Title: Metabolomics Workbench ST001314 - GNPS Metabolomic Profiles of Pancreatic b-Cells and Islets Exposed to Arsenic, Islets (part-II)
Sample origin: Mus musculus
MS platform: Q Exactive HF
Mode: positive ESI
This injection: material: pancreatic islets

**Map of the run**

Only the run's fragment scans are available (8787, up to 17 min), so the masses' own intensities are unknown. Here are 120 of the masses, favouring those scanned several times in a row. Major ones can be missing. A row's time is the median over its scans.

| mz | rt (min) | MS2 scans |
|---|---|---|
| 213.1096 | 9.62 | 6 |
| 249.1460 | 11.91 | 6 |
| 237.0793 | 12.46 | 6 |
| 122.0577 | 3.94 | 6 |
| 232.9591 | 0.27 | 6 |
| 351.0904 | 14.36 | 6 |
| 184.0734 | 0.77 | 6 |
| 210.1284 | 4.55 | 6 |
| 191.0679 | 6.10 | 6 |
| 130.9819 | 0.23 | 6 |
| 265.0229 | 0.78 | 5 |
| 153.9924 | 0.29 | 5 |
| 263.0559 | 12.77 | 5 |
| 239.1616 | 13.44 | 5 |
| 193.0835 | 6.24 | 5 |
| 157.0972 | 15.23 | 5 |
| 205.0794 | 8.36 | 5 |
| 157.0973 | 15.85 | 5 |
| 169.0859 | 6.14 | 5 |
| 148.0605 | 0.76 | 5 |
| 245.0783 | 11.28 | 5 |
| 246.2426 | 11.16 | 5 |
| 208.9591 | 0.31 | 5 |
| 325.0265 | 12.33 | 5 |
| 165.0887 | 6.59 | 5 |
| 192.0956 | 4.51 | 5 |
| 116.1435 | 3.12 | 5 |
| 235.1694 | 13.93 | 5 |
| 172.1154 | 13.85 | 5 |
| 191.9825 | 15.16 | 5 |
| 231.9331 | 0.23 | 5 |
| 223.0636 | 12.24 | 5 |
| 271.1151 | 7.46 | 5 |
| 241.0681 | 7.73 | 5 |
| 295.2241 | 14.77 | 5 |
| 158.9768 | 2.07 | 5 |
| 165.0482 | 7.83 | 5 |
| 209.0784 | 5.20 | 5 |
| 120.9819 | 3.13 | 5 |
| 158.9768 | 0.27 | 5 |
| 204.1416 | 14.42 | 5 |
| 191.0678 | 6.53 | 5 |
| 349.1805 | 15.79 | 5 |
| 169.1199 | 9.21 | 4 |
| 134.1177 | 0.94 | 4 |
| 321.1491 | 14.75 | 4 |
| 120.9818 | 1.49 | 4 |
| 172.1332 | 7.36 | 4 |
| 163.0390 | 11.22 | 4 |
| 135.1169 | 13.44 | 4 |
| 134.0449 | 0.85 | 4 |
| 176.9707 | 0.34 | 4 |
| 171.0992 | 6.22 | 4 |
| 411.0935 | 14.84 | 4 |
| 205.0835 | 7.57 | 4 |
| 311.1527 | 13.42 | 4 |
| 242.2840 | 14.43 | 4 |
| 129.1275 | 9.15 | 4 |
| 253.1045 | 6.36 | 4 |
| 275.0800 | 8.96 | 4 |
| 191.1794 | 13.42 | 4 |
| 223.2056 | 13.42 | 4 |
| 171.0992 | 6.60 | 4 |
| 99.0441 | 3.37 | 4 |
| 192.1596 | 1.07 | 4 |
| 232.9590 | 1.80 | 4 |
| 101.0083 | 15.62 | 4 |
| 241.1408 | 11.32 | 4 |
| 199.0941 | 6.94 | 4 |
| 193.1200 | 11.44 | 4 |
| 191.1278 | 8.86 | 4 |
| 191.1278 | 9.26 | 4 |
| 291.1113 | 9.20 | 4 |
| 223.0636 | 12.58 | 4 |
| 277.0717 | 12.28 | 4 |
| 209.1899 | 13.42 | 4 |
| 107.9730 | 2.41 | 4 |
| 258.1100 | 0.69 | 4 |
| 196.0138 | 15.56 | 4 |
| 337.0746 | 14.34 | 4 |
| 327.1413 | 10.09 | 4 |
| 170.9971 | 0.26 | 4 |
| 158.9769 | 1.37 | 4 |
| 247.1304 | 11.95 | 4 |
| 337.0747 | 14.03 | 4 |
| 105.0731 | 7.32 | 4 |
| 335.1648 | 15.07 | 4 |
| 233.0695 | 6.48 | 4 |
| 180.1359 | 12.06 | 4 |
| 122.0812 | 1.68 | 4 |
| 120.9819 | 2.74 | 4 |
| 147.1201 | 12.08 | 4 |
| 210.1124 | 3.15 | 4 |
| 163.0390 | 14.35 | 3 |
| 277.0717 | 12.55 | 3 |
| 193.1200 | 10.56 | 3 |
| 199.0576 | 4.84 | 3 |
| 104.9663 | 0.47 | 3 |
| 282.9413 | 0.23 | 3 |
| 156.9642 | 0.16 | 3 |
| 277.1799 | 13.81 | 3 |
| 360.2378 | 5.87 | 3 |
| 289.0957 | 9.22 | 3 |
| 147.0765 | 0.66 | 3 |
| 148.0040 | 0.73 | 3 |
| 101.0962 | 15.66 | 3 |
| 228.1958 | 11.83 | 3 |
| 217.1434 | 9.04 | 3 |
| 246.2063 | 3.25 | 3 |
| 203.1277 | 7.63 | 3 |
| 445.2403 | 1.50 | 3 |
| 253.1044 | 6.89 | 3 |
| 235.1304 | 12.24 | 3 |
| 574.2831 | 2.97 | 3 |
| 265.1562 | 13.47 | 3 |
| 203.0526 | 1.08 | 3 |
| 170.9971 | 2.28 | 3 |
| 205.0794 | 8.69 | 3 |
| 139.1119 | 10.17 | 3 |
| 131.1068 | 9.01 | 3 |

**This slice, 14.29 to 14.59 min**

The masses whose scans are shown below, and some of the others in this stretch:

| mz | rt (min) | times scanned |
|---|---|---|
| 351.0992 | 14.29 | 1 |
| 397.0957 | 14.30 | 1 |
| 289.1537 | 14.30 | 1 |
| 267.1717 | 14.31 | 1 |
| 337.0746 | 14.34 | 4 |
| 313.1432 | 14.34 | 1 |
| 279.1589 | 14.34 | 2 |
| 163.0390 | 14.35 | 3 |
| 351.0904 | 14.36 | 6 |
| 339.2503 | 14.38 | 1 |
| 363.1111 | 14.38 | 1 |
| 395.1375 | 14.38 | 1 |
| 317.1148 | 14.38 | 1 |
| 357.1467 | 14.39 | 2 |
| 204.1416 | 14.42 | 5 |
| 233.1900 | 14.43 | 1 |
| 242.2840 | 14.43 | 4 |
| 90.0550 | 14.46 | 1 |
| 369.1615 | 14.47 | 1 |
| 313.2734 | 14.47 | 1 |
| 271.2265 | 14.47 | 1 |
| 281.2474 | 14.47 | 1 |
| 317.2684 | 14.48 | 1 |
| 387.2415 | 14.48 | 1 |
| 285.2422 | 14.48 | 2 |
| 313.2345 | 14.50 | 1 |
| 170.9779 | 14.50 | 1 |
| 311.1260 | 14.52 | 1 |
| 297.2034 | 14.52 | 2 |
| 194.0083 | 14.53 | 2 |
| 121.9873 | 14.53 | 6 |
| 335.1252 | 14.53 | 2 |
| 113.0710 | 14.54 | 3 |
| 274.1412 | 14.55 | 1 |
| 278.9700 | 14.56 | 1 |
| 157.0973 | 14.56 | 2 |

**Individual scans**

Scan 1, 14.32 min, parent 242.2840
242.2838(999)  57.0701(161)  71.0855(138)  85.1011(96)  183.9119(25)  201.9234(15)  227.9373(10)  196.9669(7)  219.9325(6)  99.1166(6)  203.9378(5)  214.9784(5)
Ion formula C16H36N+; adduct and structure open. Class: Organonitrogen compounds.
Fragment ions:
  57.0701 C4H9+
  71.0855 C5H11+
  85.1011 C6H13+
  242.2838 precursor

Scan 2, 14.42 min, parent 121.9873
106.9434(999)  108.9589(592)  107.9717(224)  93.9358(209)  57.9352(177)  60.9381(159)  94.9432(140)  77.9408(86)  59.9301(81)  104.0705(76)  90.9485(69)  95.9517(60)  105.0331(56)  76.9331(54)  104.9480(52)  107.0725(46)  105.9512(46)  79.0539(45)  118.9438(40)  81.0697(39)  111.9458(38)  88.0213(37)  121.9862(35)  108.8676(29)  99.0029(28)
Likely inorganic or metal-containing ion.

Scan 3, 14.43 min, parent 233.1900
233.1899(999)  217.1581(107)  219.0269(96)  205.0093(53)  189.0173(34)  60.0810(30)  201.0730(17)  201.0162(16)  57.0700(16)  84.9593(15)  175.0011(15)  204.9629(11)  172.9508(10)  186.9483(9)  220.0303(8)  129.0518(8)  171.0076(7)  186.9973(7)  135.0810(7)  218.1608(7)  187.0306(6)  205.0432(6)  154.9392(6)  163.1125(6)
Ion formula probably C16H25O+.

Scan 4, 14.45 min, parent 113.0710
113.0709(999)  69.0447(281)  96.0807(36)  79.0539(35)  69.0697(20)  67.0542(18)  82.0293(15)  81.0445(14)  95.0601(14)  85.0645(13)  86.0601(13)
Tentatively OCCn1ccnc1 (C5H8N2O, [M+H]+).
Fragment ions:
  69.0447 C3H5N2+
  81.0445 C4H5N2+
  82.0293 C4H4NO+
  86.0601 C4H8NO+
  95.0601 C5H7N2+
  113.0709 precursor
Chance of each structure for C5H8N2O [M+H]+:
  OCCn1ccnc1: 0.58
  not listed: 0.42

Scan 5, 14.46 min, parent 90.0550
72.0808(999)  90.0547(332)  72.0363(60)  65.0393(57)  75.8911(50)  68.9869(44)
Ion formula probably C3H8NO2+.

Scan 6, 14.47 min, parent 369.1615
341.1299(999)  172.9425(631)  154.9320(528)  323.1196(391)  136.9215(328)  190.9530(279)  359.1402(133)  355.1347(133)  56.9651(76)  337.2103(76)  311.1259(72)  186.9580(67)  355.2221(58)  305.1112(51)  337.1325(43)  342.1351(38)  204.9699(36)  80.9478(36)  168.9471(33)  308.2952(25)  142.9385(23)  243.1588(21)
Neutral losses: C2H4 to 341.1299, C2H6O to 323.1196.

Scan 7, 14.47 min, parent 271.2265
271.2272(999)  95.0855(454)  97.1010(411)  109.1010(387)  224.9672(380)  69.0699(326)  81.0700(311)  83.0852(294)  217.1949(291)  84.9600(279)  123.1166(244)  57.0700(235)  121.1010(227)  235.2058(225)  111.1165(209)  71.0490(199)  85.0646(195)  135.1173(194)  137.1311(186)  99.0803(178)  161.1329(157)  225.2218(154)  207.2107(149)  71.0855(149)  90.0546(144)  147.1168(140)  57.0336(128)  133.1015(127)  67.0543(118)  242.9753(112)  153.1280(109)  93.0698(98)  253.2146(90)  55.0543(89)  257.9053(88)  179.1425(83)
Ion formula C16H31O3+; adduct and structure open.
Fragment ions:
  55.0543 C4H7+
  57.0336 C3H5O+
  57.0700 C4H9+
  67.0543 C5H7+
  69.0699 C5H9+
  71.0490 C4H7O+
  71.0855 C5H11+
  81.0700 C6H9+
  83.0852 C6H11+
  85.0646 C5H9O+
  93.0698 C7H9+
  95.0855 C7H11+
  97.1010 C7H13+
  99.0803 C6H11O+
  109.1010 C8H13+
  111.1165 C8H15+
  121.1010 C9H13+
  123.1166 C9H15+
  133.1015 C10H13+
  135.1173 C10H15+
  147.1168 C11H15+
  153.1280 C10H17O+
  207.2107 C15H27+
  217.1949 C16H25+
  225.2218 C15H29O+
  235.2058 C16H27O+
  271.2272 precursor

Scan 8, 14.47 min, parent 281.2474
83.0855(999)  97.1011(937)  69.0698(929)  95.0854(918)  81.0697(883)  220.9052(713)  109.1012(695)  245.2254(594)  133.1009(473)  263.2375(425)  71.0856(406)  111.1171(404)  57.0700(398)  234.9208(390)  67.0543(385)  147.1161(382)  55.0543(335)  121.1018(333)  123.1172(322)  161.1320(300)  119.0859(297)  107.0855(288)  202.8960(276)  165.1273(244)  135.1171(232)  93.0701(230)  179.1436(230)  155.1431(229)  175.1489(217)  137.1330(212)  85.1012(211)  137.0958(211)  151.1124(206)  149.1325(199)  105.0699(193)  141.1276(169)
Ion formula C18H33O2+; adduct and structure open.
Fragment ions:
  55.0543 C4H7+
  57.0700 C4H9+
  67.0543 C5H7+
  69.0698 C5H9+
  71.0856 C5H11+
  81.0697 C6H9+
  83.0855 C6H11+
  85.1012 C6H13+
  93.0701 C7H9+
  95.0854 C7H11+
  97.1011 C7H13+
  105.0699 C8H9+
  107.0855 C8H11+
  109.1012 C8H13+
  111.1171 C8H15+
  119.0859 C9H11+
  121.1018 C9H13+
  123.1172 C9H15+
  133.1009 C10H13+
  135.1171 C10H15+
  137.0958 C9H13O+
  137.1330 C10H17+
  141.1276 C9H17O+
  147.1161 C11H15+
  149.1325 C11H17+
  151.1124 C10H15O+
  155.1431 C10H19O+
  165.1273 C11H17O+
  179.1436 C12H19O+
  245.2254 C18H29+
  263.2375 C18H31O+

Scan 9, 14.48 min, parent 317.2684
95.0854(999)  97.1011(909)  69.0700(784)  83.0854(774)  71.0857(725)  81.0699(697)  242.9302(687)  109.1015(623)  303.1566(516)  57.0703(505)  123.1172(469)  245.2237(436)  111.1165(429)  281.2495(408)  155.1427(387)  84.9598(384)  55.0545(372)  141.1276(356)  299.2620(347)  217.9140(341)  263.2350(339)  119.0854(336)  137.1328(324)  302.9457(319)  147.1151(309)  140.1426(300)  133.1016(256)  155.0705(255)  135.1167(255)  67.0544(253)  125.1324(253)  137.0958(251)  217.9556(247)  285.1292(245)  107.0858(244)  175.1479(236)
Ion formula C18H37O4+; adduct and structure open.
Fragment ions:
  55.0545 C4H7+
  57.0703 C4H9+
  67.0544 C5H7+
  69.0700 C5H9+
  71.0857 C5H11+
  81.0699 C6H9+
  83.0854 C6H11+
  95.0854 C7H11+
  97.1011 C7H13+
  107.0858 C8H11+
  109.1015 C8H13+
  111.1165 C8H15+
  119.0854 C9H11+
  123.1172 C9H15+
  125.1324 C9H17+
  133.1016 C10H13+
  135.1167 C10H15+
  137.0958 C9H13O+
  137.1328 C10H17+
  141.1276 C9H17O+
  155.1427 C10H19O+

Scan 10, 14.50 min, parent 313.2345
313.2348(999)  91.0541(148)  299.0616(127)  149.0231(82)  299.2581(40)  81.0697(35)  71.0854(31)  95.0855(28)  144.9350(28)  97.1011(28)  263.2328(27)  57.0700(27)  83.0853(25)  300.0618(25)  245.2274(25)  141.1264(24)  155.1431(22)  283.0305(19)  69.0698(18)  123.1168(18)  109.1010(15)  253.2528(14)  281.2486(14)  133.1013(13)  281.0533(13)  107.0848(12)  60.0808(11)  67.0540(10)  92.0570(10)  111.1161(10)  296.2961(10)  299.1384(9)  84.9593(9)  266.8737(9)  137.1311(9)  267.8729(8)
No annotation.

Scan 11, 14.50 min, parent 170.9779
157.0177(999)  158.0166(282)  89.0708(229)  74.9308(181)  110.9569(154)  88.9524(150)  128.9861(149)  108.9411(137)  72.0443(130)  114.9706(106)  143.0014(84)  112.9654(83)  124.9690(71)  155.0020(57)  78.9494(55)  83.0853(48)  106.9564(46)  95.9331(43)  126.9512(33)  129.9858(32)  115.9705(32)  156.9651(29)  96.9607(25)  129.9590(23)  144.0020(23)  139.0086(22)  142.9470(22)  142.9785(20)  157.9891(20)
Neutral losses: C2H4O2 to 110.9569.

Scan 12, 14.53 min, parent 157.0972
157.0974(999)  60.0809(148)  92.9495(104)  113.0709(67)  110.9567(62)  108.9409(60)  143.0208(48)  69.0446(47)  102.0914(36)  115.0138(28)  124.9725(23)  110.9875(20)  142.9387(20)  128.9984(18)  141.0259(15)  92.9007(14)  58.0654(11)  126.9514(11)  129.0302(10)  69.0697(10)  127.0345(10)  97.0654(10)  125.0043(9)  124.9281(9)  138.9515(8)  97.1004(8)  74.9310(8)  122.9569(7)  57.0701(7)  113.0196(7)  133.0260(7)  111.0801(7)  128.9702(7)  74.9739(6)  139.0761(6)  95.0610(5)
Ion formula probably C7H13N2O2+.

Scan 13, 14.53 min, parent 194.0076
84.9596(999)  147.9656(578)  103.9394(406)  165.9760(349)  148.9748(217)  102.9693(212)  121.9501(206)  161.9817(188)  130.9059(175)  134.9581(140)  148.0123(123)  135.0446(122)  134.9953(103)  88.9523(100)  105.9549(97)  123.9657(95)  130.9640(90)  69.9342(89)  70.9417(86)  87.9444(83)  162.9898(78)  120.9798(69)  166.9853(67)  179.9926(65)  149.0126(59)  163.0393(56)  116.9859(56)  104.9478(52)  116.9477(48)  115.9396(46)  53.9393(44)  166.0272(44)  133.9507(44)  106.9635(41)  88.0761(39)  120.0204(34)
Likely inorganic or metal-containing ion.

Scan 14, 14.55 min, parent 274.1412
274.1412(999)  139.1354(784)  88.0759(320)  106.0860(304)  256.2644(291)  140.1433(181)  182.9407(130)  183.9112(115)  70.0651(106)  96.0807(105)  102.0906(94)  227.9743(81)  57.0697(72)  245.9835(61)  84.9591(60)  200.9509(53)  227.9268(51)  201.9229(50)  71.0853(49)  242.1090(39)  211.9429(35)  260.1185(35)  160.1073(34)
Not annotated.

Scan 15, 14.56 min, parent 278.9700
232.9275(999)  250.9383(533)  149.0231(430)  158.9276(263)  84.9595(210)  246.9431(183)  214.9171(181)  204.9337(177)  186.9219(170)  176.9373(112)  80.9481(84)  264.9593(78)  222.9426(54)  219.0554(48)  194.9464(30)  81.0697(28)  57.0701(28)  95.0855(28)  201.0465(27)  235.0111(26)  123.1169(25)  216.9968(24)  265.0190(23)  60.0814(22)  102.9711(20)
Likely inorganic or metal-containing ion.

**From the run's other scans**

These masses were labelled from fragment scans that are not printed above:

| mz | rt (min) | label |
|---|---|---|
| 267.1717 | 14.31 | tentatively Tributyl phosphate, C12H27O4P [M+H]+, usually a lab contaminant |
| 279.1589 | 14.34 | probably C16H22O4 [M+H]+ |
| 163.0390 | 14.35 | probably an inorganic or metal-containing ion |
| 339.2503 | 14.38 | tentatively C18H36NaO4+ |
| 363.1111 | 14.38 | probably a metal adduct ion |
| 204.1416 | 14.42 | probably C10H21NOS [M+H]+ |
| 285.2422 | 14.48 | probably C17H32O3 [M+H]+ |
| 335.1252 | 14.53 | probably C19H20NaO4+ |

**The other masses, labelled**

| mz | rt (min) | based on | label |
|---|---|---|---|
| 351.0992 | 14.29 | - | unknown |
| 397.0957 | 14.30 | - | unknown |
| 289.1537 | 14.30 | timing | probably [M+Na]+ of the molecule that gives 267.1717 (tentatively Tributyl phosphate), usually a lab contaminant |
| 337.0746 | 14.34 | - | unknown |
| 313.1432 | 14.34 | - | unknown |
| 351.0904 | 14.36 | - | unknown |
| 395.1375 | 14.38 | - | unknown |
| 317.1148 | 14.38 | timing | probably [M+K]+ of the molecule that gives 279.1589 (C16H22O4) |
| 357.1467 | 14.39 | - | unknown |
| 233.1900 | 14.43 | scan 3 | tentatively C16H25O+ |
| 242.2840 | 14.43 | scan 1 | C16H36N+ |
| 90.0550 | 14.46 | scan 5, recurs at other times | tentatively C3H8NO2+ (perhaps background, or a peak's tail) |
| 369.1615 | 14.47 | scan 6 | unknown |
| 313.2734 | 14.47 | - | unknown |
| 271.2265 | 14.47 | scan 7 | C16H31O3+ |
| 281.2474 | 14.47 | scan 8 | C18H33O2+ |
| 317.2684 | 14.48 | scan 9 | C18H37O4+ |
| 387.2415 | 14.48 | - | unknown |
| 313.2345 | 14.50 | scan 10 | unknown |
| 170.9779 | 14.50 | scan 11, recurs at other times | unknown (perhaps background, or a peak's tail) |
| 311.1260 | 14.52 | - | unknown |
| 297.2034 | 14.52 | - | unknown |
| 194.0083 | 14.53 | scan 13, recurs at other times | probably an inorganic or metal-containing ion (perhaps background, or a peak's tail) |
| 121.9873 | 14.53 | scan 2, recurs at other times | probably an inorganic or metal-containing ion (perhaps background, or a peak's tail) |
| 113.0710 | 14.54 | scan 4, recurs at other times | tentatively OCCn1ccnc1, C5H8N2O [M+H]+ (perhaps background, or a peak's tail) |
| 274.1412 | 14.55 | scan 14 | unknown |
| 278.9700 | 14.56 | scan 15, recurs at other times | probably an inorganic or metal-containing ion (perhaps background, or a peak's tail) |
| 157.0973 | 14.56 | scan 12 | tentatively C7H13N2O2+ |

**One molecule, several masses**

- At 14.31 min, 2 masses probably come from one molecule, tentatively Tributyl phosphate (C12H27O4P), usually a lab contaminant: 267.1717 [M+H]+ and 289.1537 [M+Na]+.
- At 14.34 min, 2 masses probably come from one molecule, C16H22O4: 279.1589 [M+H]+ and 317.1148 [M+K]+.